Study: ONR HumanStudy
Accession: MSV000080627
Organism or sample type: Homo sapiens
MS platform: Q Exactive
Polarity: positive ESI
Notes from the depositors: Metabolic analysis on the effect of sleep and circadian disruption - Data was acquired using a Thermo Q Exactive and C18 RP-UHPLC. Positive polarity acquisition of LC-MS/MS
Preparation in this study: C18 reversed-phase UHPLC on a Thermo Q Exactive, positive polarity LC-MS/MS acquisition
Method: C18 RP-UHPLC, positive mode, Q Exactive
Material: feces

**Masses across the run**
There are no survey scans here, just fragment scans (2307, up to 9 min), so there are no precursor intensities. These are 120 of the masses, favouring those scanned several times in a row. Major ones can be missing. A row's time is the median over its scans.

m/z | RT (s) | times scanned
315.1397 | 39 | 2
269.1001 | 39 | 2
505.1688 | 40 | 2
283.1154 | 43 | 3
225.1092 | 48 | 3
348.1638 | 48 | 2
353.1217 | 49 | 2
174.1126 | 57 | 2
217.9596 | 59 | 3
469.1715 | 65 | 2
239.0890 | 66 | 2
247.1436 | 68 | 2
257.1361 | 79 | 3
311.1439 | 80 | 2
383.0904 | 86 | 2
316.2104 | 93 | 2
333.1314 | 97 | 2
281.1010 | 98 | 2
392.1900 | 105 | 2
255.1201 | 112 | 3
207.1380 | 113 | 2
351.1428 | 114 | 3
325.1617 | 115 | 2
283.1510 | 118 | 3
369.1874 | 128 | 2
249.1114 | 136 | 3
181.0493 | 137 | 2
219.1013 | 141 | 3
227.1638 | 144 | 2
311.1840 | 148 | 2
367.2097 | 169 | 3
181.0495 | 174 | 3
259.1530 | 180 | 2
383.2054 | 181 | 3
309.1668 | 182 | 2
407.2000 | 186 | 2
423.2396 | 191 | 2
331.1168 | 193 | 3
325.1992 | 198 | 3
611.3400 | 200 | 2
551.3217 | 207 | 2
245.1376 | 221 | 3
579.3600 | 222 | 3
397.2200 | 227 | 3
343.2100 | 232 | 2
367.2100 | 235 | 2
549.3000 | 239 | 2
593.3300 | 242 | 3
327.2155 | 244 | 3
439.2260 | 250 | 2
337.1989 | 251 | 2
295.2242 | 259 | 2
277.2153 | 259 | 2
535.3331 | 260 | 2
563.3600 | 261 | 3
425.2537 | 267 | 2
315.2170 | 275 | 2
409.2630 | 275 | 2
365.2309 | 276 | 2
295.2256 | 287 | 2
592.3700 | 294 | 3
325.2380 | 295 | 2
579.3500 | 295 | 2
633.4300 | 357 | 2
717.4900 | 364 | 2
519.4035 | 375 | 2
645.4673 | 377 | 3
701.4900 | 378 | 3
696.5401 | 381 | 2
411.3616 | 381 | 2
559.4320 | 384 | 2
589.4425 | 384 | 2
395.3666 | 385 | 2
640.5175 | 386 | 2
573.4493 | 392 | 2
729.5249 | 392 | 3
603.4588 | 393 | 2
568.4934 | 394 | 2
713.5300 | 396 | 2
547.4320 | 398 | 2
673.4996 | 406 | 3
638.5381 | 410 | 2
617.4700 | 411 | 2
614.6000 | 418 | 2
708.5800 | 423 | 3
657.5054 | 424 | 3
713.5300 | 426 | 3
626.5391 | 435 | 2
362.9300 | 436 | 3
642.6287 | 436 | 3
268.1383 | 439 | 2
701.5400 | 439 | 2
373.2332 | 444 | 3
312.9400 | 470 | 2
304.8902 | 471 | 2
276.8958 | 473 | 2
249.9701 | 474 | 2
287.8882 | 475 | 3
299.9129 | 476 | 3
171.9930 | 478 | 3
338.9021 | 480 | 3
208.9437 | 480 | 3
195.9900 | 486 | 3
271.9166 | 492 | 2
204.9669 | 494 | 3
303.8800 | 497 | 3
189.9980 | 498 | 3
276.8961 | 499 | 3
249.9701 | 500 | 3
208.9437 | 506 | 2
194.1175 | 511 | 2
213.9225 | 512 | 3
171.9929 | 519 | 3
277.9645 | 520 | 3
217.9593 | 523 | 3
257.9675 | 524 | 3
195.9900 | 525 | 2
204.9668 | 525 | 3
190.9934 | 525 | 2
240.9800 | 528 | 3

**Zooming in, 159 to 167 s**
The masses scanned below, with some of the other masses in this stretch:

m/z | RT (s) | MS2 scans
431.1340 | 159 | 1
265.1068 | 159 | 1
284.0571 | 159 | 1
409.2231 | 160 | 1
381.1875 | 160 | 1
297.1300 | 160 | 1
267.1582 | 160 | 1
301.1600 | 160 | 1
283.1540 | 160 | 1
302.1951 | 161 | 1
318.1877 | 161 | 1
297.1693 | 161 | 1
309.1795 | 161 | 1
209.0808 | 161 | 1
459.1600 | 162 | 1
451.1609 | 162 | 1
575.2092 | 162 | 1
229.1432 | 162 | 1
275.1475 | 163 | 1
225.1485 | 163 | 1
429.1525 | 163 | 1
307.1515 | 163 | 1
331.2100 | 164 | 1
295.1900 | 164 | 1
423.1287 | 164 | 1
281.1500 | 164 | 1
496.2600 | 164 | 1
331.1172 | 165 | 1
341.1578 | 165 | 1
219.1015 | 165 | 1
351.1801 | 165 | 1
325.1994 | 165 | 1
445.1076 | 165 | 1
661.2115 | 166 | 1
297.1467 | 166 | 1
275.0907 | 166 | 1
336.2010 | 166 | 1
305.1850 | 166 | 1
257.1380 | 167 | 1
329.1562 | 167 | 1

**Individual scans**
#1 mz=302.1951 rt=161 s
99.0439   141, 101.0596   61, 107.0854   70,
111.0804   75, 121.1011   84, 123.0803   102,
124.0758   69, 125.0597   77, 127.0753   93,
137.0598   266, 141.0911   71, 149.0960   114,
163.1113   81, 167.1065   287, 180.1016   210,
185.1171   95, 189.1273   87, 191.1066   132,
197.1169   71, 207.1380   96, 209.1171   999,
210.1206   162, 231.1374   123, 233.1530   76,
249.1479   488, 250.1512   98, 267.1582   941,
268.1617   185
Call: C15H28NO5+; most likely C15H24O5 as [M+NH4]+. No structure assigned. Confidence 0.98.
Annotated peaks: 99.0439: C5H7O2+; 101.0596: C5H9O2+; 107.0854: C8H11+; 111.0804: C7H11O+; 125.0597: C7H9O2+; 127.0753: C7H11O2+; 137.0598: C8H9O2+; 141.0911: C8H13O2+; 163.1113: C11H15O+; 167.1065: C10H15O2+; 185.1171: C10H17O3+; 189.1273: C13H17O+; 191.1066: C12H15O2+; 197.1169: C11H17O3+; 207.1380: C13H19O2+; 209.1171: C12H17O3+; 231.1374: C15H19O2+; 249.1479: C15H21O3+ (loss of 2 H2O + NH3); 267.1582: C15H23O4+ (loss of H2O + NH3)

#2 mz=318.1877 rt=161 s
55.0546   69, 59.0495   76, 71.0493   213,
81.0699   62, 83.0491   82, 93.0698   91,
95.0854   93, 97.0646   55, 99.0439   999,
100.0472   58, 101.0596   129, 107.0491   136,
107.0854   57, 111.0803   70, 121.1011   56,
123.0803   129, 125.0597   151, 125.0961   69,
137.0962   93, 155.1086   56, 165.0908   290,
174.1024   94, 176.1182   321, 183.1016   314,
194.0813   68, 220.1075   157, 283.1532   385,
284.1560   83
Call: C15H28NO6+; most likely C15H24O6 as [M+NH4]+. No structure assigned. Confidence 0.93.
Annotated peaks: 55.0546: C4H7+; 59.0495: C3H7O+; 71.0493: C4H7O+; 81.0699: C6H9+; 83.0491: C5H7O+; 93.0698: C7H9+; 95.0854: C7H11+; 97.0646: C6H9O+; 99.0439: C5H7O2+; 101.0596: C5H9O2+; 107.0491: C7H7O+; 107.0854: C8H11+; 111.0803: C7H11O+; 125.0597: C7H9O2+; 137.0962: C9H13O+; 165.0908: C10H13O2+; 183.1016: C10H15O3+; 283.1532: C15H23O5+ (loss of H2O + NH3)

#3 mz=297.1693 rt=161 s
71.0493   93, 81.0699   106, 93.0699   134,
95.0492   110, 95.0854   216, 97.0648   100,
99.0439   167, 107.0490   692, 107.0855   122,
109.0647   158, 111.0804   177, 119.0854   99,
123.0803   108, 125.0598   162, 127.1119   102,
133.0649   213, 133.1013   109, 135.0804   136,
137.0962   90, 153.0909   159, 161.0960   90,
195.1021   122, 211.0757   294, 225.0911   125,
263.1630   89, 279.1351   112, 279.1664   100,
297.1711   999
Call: C16H25O5+; most likely C16H24O5 as [M+H]+. No structure assigned. This scan alone may not settle the call. Confidence 0.72.
Annotated peaks: 71.0493: C4H7O+; 81.0699: C6H9+; 93.0699: C7H9+; 95.0492: C6H7O+; 95.0854: C7H11+; 97.0648: C6H9O+; 99.0439: C5H7O2+; 107.0490: C7H7O+; 107.0855: C8H11+; 109.0647: C7H9O+; 111.0804: C7H11O+; 119.0854: C9H11+; 125.0598: C7H9O2+; 127.1119: C8H15O+; 133.0649: C9H9O+; 133.1013: C10H13+; 135.0804: C9H11O+; 137.0962: C9H13O+; 153.0909: C9H13O2+; 161.0960: C11H13O+; 195.1021: C11H15O3+; 297.1711: C16H25O5+ (precursor)

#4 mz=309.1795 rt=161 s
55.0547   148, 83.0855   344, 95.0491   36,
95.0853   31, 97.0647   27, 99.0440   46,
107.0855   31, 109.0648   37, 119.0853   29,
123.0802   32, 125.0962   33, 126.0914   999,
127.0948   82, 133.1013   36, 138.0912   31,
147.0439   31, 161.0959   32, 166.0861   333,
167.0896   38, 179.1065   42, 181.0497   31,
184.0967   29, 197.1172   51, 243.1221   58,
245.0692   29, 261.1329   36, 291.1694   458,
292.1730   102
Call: Best ion formula, uncertain: C16H25N2O4+. Another ion of the same compound would help confirm this. Confidence 0.52.
Annotated peaks: 55.0547: C4H7+; 83.0855: C6H11+; 99.0440: C5H7O2+; 126.0914: C7H12NO+; 166.0861: C9H12NO2+; 179.1065: C11H15O2+; 197.1172: C11H17O3+; 291.1694: C16H23N2O3+ (loss of H2O)

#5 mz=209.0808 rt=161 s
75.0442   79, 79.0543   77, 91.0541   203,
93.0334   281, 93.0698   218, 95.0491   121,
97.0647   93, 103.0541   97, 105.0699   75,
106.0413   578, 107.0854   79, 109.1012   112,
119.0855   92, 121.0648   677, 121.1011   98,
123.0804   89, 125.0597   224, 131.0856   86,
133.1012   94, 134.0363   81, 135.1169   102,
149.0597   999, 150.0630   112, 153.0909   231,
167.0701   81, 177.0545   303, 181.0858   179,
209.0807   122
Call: The ion is C11H13O4+. Confidence 1.00.
Annotated peaks: 75.0442: C3H7O2+; 79.0543: C6H7+; 91.0541: C7H7+; 93.0334: C6H5O+; 93.0698: C7H9+; 95.0491: C6H7O+; 97.0647: C6H9O+; 103.0541: C8H7+; 105.0699: C8H9+; 107.0854: C8H11+; 109.1012: C8H13+ (loss of C3O4); 119.0855: C9H11+ (loss of C2H2O4); 121.0648: C8H9O+ (loss of C3H4O3); 125.0597: C7H9O2+ (loss of C4H4O2); 131.0856: C10H11+ (loss of CH2O4); 149.0597: C9H9O2+ (loss of C2H4O2); 153.0909: C9H13O2+ (loss of C2O2); 167.0701: C9H11O3+ (loss of C2H2O); 177.0545: C10H9O3+ (loss of CH4O); 181.0858: C10H13O3+ (loss of CO); 209.0807: C11H13O4+ (precursor)

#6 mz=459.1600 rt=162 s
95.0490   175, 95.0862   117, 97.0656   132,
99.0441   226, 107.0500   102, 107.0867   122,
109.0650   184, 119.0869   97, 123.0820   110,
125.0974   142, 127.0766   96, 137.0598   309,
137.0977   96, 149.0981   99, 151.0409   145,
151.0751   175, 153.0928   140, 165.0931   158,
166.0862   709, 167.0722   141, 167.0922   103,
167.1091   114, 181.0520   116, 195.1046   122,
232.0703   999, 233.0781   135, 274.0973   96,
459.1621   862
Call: [M+Na]+ of C22H28O9; a weak lead is COc1cc(C(O)C(CO)Oc2c(OC)cc(C=CCO)cc2OC)cc(OC)c1O or something close to it. This scan alone may not settle the call. Confidence 0.51.
Annotated peaks: 95.0490: C6H7O+; 95.0862: C7H11+; 97.0656: C6H9O+; 99.0441: C5H7O2+; 107.0500: C7H7O+; 107.0867: C8H11+; 109.0650: C7H9O+; 127.0766: C7H11O2+; 137.0598: C8H9O2+; 151.0751: C9H11O2+; 233.0781: C11H14NaO4+; 459.1621: C22H28NaO9+ (precursor)
Chance of each structure for C22H28O9 [M+Na]+: COc1cc(C(O)C(CO)Oc2c(OC)cc(C=CCO)cc2OC)cc(OC)c1O, p=0.40; other, p=0.60

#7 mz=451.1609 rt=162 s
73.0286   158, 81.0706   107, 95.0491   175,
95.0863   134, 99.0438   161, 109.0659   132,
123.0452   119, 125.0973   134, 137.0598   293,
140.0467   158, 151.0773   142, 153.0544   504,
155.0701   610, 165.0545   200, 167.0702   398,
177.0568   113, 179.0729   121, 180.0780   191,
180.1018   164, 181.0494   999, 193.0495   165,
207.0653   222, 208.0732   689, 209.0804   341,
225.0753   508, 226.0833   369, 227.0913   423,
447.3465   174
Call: The ion is C22H27O10+. Confidence 0.99. Likely class: Organooxygen compounds.
Annotated peaks: 73.0286: C3H5O2+; 81.0706: C6H9+; 95.0491: C6H7O+; 95.0863: C7H11+; 99.0438: C5H7O2+; 109.0659: C7H9O+; 123.0452: C7H7O2+; 137.0598: C8H9O2+; 153.0544: C8H9O3+; 155.0701: C8H11O3+; 165.0545: C9H9O3+; 167.0702: C9H11O3+; 181.0494: C9H9O4+; 193.0495: C10H9O4+; 207.0653: C11H11O4+; 209.0804: C11H13O4+; 225.0753: C11H13O5+; 227.0913: C11H15O5+

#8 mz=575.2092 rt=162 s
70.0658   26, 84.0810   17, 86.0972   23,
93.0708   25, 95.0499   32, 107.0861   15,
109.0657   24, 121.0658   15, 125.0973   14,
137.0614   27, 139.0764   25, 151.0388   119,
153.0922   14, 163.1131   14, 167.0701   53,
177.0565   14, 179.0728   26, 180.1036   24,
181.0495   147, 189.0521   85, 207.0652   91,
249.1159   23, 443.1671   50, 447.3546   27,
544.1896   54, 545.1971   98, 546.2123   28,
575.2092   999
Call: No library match. No formula scored well. Precursor loses CH2O to 545.1971, C5H8O4 to 443.1671. Small ions: 153.0922 C9H13O2+, 121.0658 C8H9O+, 109.0657 C7H9O+, 107.0861 C8H11+, 95.0499 C6H7O+, 93.0708 C7H9+, 86.0972 C5H12N+, 84.0810 C5H10N+, 70.0658 C4H8N+.

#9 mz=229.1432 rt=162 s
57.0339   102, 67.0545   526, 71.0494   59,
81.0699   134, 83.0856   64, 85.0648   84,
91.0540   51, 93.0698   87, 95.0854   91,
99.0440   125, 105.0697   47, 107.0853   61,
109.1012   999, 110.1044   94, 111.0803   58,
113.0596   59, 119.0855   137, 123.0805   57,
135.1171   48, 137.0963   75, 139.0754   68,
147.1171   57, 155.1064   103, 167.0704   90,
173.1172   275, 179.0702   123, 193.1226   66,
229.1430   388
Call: C12H21O4+; most likely C12H20O4 as [M+H]+. No structure assigned. Confidence 0.93.
Annotated peaks: 57.0339: C3H5O+; 67.0545: C5H7+; 71.0494: C4H7O+; 81.0699: C6H9+; 83.0856: C6H11+; 85.0648: C5H9O+; 91.0540: C7H7+; 93.0698: C7H9+; 95.0854: C7H11+; 99.0440: C5H7O2+; 105.0697: C8H9+; 107.0853: C8H11+; 109.1012: C8H13+; 111.0803: C7H11O+; 113.0596: C6H9O2+; 119.0855: C9H11+; 135.1171: C10H15+ (loss of C2H6O4); 137.0963: C9H13O+ (loss of C3H8O3); 139.0754: C8H11O2+ (loss of C4H10O2); 147.1171: C11H15+; 155.1064: C9H15O2+ (loss of C3H6O2); 167.0704: C9H11O3+; 173.1172: C9H17O3+ (loss of C3H4O); 193.1226: C12H17O2+ (loss of 2 H2O); 229.1430: C12H21O4+ (precursor)

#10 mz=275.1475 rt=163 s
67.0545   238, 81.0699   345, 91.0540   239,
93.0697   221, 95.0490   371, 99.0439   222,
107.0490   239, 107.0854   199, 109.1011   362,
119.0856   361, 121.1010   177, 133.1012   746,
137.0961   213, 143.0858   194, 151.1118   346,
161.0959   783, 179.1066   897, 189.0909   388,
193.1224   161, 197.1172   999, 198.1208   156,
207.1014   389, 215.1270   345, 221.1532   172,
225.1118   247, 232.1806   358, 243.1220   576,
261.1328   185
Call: C13H23O6+; most likely C13H22O6 as [M+H]+. No structure assigned. Confidence 0.95.
Annotated peaks: 67.0545: C5H7+; 81.0699: C6H9+; 91.0540: C7H7+; 93.0697: C7H9+; 95.0490: C6H7O+; 99.0439: C5H7O2+; 107.0490: C7H7O+; 107.0854: C8H11+; 109.1011: C8H13+; 119.0856: C9H11+; 133.1012: C10H13+; 137.0961: C9H13O+; 143.0858: C11H11+; 151.1118: C10H15O+; 161.0959: C11H13O+; 179.1066: C11H15O2+; 189.0909: C12H13O2+; 193.1224: C12H17O2+; 197.1172: C11H17O3+ (loss of C2H6O3); 207.1014: C12H15O3+; 215.1270: C11H19O4+ (loss of C2H4O2); 225.1118: C12H17O4+; 243.1220: C12H19O5+ (loss of CH4O); 261.1328: C12H21O6+ (loss of CH2)

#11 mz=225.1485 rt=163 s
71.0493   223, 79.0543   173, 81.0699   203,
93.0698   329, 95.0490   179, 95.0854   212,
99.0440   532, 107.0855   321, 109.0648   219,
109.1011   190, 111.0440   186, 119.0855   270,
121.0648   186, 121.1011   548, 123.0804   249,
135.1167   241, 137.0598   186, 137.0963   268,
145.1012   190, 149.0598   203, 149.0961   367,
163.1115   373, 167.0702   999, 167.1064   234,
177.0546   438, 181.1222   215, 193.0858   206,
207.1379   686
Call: The ion is C13H21O3+. Confidence 1.00.
Annotated peaks: 71.0493: C4H7O+; 79.0543: C6H7+; 81.0699: C6H9+; 93.0698: C7H9+; 95.0490: C6H7O+; 95.0854: C7H11+; 99.0440: C5H7O2+; 107.0855: C8H11+; 109.0648: C7H9O+; 109.1011: C8H13+; 111.0440: C6H7O2+; 119.0855: C9H11+; 121.0648: C8H9O+; 135.1167: C10H15+ (loss of C3H6O3); 137.0598: C8H9O2+ (loss of C5H12O); 137.0963: C9H13O+ (loss of C4H8O2); 145.1012: C11H13+; 163.1115: C11H15O+ (loss of C2H6O2); 167.0702: C9H11O3+ (loss of C4H10); 167.1064: C10H15O2+ (loss of C3H6O); 181.1222: C11H17O2+ (loss of C2H4O); 207.1379: C13H19O2+ (loss of H2O)

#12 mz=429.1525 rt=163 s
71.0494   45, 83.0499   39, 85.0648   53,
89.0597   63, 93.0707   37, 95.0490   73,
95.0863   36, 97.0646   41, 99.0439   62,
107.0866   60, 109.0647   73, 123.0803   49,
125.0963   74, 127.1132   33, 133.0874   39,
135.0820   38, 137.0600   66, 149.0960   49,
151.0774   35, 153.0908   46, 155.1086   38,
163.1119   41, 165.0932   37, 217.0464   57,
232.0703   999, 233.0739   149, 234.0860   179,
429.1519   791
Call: C21H26NaO8+; most likely C21H26O8 as [M+Na]+. No structure assigned. Confidence 0.94.
Annotated peaks: 71.0494: C4H7O+; 85.0648: C5H9O+; 89.0597: C4H9O2+; 95.0490: C6H7O+; 97.0646: C6H9O+; 99.0439: C5H7O2+; 107.0866: C8H11+; 109.0647: C7H9O+; 137.0600: C8H9O2+; 153.0908: C9H13O2+; 163.1119: C11H15O+; 217.0464: C10H10NaO4+; 429.1519: C21H26NaO8+ (precursor)
Chance of each structure for C21H26O8 [M+Na]+: COc1cc(C(O)C(CO)Oc2c(OC)cc(C=CCO)cc2OC)ccc1O, p=0.15; other, p=0.85

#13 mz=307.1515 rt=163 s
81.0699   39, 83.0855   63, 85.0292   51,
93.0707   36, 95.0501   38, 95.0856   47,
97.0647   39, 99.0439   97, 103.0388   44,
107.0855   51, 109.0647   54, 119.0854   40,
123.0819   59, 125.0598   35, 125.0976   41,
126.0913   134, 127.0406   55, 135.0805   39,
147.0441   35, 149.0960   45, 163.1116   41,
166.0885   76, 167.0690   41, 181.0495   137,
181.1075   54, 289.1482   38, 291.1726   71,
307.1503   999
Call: Comes out with scan 1, and the two masses fit one molecule, C15H24O5, as [M+NH4]+ there and [M+Na]+ here. So this ion is probably C15H24NaO5+.
Annotated peaks: 81.0699: C6H9+; 83.0855: C6H11+; 85.0292: C4H5O2+; 93.0707: C7H9+; 95.0501: C6H7O+; 95.0856: C7H11+; 97.0647: C6H9O+; 99.0439: C5H7O2+; 103.0388: C4H7O3+; 107.0855: C8H11+; 109.0647: C7H9O+; 119.0854: C9H11+; 125.0598: C7H9O2+; 135.0805: C9H11O+; 147.0441: C9H7O2+; 163.1116: C11H15O+; 181.0495: C9H9O4+; 181.1075: C7H17O5+; 307.1503: C15H24NaO5+ (precursor)

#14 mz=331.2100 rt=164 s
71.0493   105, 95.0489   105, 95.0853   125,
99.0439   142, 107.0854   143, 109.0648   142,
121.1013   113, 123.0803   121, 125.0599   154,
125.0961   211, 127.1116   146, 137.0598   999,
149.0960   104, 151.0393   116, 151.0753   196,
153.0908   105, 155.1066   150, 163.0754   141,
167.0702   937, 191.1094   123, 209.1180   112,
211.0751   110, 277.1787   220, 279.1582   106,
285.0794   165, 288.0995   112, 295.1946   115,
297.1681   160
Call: Best ion formula, uncertain: C15H32NaO6+. Another ion of the same compound would help confirm this. Confidence 0.60.
Annotated peaks: 71.0493: C4H7O+; 95.0489: C6H7O+; 95.0853: C7H11+; 99.0439: C5H7O2+; 107.0854: C8H11+; 109.0648: C7H9O+; 125.0599: C7H9O2+; 127.1116: C8H15O+; 137.0598: C8H9O2+; 151.0753: C9H11O2+; 153.0908: C9H13O2+; 155.1066: C9H15O2+

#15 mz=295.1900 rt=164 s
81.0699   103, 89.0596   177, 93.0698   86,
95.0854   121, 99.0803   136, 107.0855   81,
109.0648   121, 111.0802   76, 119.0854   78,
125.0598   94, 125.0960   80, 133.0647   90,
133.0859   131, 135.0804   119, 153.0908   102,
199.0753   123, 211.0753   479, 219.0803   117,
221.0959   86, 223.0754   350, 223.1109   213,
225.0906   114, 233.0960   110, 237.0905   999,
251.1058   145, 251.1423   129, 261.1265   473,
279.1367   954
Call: The ion is C17H27O4+. This scan alone may not settle the call. Much of the strong signal is not assigned to this ion.

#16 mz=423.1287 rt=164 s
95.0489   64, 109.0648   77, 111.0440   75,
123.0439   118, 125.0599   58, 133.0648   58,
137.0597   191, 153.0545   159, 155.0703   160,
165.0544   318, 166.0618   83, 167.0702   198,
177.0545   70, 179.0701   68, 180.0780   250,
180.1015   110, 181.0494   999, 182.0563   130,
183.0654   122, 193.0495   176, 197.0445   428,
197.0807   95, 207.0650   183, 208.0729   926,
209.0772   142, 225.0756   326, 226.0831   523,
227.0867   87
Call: C20H23O10+; most likely C20H22O10 as [M+H]+. No structure assigned. Confidence 0.98.
Annotated peaks: 95.0489: C6H7O+; 109.0648: C7H9O+; 111.0440: C6H7O2+; 123.0439: C7H7O2+; 125.0599: C7H9O2+; 133.0648: C9H9O+; 137.0597: C8H9O2+; 153.0545: C8H9O3+; 155.0703: C8H11O3+; 165.0544: C9H9O3+; 167.0702: C9H11O3+; 177.0545: C10H9O3+; 179.0701: C10H11O3+; 181.0494: C9H9O4+; 183.0654: C9H11O4+; 193.0495: C10H9O4+; 197.0445: C9H9O5+; 197.0807: C10H13O4+; 207.0650: C11H11O4+; 225.0756: C11H13O5+
Chance of each structure for C20H22O10 [M+H]+: COc1cc(C(=O)C(CO)Oc2c(OC)cc(C(=O)O)cc2OC)cc(OC)c1O, p=0.47; other, p=0.53

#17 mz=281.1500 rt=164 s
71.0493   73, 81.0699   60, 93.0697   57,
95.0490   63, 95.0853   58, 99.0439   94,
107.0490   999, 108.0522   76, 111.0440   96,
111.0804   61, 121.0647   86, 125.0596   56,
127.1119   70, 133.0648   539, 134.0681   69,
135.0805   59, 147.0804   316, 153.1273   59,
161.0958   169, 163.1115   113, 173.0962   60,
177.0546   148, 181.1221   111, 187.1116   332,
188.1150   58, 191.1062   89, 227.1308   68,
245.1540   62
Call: The ion is C19H21O2+. Confidence 0.98.
Annotated peaks: 71.0493: C4H7O+; 81.0699: C6H9+; 93.0697: C7H9+; 95.0490: C6H7O+; 95.0853: C7H11+; 99.0439: C5H7O2+; 107.0490: C7H7O+; 111.0440: C6H7O2+; 111.0804: C7H11O+; 121.0647: C8H9O+; 125.0596: C7H9O2+; 127.1119: C8H15O+; 133.0648: C9H9O+; 135.0805: C9H11O+; 147.0804: C10H11O+; 161.0958: C11H13O+; 163.1115: C11H15O+; 173.0962: C12H13O+; 181.1221: C11H17O2+; 187.1116: C13H15O+ (loss of C6H6O); 191.1062: C12H15O2+ (loss of C7H6)

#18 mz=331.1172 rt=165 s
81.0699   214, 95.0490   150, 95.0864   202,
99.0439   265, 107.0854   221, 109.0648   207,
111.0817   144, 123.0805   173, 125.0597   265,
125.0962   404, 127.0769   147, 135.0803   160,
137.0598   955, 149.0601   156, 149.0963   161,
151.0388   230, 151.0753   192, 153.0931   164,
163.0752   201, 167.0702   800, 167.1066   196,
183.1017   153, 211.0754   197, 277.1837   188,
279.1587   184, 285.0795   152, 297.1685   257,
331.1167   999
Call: Best ion formula, uncertain: C18H19O6+. Confidence 0.56.
Annotated peaks: 81.0699: C6H9+; 95.0490: C6H7O+; 95.0864: C7H11+; 99.0439: C5H7O2+; 107.0854: C8H11+; 109.0648: C7H9O+; 111.0817: C7H11O+; 125.0597: C7H9O2+; 135.0803: C9H11O+; 137.0598: C8H9O2+; 149.0601: C9H9O2+; 151.0388: C8H7O3+; 151.0753: C9H11O2+; 163.0752: C10H11O2+; 167.0702: C9H11O3+; 167.1066: C10H15O2+; 183.1017: C10H15O3+; 211.0754: C14H11O2+; 331.1167: C18H19O6+ (precursor)

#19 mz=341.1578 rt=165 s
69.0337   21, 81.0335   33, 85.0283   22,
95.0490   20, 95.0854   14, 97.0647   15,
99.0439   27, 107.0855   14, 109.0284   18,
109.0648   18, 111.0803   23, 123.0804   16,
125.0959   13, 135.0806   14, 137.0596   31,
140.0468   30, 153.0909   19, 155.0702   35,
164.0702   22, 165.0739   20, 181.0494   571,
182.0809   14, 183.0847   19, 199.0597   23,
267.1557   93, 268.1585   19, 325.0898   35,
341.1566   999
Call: Best ion formula, uncertain: C15H26NaO7+. Another ion of the same compound would help confirm this. Confidence 0.55.
Annotated peaks: 81.0335: C5H5O+; 99.0439: C5H7O2+; 111.0803: C7H11O+; 137.0596: C8H9O2+; 155.0702: C8H11O3+; 181.0494: C9H9O4+; 267.1557: C13H24NaO4+ (loss of C2H2O3); 341.1566: C15H26NaO7+ (precursor)

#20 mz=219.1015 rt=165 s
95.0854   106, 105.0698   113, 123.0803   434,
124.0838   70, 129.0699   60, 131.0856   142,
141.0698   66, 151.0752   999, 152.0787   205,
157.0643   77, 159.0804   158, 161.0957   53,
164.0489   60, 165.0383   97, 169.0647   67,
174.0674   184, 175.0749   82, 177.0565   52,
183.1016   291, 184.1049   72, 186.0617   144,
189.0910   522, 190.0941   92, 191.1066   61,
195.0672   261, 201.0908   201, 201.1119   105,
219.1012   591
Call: The ion is C13H15O3+. Confidence 1.00.
Annotated peaks: 95.0854: C7H11+; 105.0698: C8H9+; 129.0699: C10H9+ (loss of C3H6O3); 131.0856: C10H11+ (loss of C3H4O3); 141.0698: C11H9+ (loss of C2H6O3); 151.0752: C9H11O2+ (loss of C4H4O); 157.0643: C11H9O+ (loss of C2H6O2); 159.0804: C11H11O+ (loss of C2H4O2); 161.0957: C11H13O+ (loss of C2H2O2); 169.0647: C12H9O+; 175.0749: C11H11O2+ (loss of C2H4O); 189.0910: C12H13O2+ (loss of CH2O); 191.1066: C12H15O2+ (loss of CO); 201.0908: C13H13O2+ (loss of H2O); 219.1012: C13H15O3+ (precursor)

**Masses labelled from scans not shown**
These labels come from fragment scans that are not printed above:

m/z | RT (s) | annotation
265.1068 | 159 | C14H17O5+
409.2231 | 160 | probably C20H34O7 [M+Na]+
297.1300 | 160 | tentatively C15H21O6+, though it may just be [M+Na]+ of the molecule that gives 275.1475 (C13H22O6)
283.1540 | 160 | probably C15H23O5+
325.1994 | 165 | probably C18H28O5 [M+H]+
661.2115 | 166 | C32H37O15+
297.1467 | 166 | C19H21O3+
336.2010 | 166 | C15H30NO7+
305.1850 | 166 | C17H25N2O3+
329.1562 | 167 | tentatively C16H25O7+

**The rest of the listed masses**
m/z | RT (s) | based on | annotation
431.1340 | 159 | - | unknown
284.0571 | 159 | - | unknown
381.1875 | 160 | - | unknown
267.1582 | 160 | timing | probably [M+H-H2O]+ of the molecule that gives 302.1951 (C15H24O5)
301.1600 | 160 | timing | probably [M+H]+ of the molecule that gives 318.1877 (C15H24O6)
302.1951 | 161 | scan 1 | probably C15H24O5 [M+NH4]+
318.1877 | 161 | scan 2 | probably C15H24O6 [M+NH4]+
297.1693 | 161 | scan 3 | probably C16H24O5 [M+H]+
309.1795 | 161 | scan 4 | tentatively C16H25N2O4+
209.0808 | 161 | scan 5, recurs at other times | C11H13O4+ (perhaps background, or a peak's tail)
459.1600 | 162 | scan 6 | tentatively COc1cc(C(O)C(CO)Oc2c(OC)cc(C=CCO)cc2OC)cc(OC)c1O or an isomer, C22H28O9 [M+Na]+
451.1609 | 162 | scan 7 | C22H27O10+
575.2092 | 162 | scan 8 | unknown
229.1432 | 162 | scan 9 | probably C12H20O4 [M+H]+
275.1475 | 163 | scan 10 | probably C13H22O6 [M+H]+
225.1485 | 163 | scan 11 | C13H21O3+
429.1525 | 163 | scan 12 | probably C21H26O8 [M+Na]+
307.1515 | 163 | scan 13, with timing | probably [M+Na]+ of the molecule that gives 302.1951 (C15H24O5)
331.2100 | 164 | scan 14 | tentatively C15H32NaO6+
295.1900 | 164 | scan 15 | probably C17H27O4+ (the spectrum may be mixed)
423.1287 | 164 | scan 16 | probably C20H22O10 [M+H]+
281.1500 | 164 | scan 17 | C19H21O2+
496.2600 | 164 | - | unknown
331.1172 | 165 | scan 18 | tentatively C18H19O6+
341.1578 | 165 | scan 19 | tentatively C15H26NaO7+
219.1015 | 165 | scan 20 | C13H15O3+
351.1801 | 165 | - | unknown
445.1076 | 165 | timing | probably [M+Na]+ of the molecule that gives 423.1287 (C20H22O10)
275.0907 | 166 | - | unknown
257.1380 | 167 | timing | probably [M+H-H2O]+ of the molecule that gives 275.1475 (C13H22O6)

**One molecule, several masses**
- At 161 s, 3 masses probably come from one molecule, C15H24O5: 302.1951 [M+NH4]+, 307.1515 [M+Na]+ and 267.1582 [M+H-H2O]+.
- At 161 s, 2 masses probably come from one molecule, C15H24O6: 318.1877 [M+NH4]+ and 301.1600 [M+H]+.
- At 163 s, 2 masses probably come from one molecule, C13H22O6: 275.1475 [M+H]+ and 257.1380 [M+H-H2O]+.
- At 164 s, 2 masses probably come from one molecule, C20H22O10: 423.1287 [M+H]+ and 445.1076 [M+Na]+.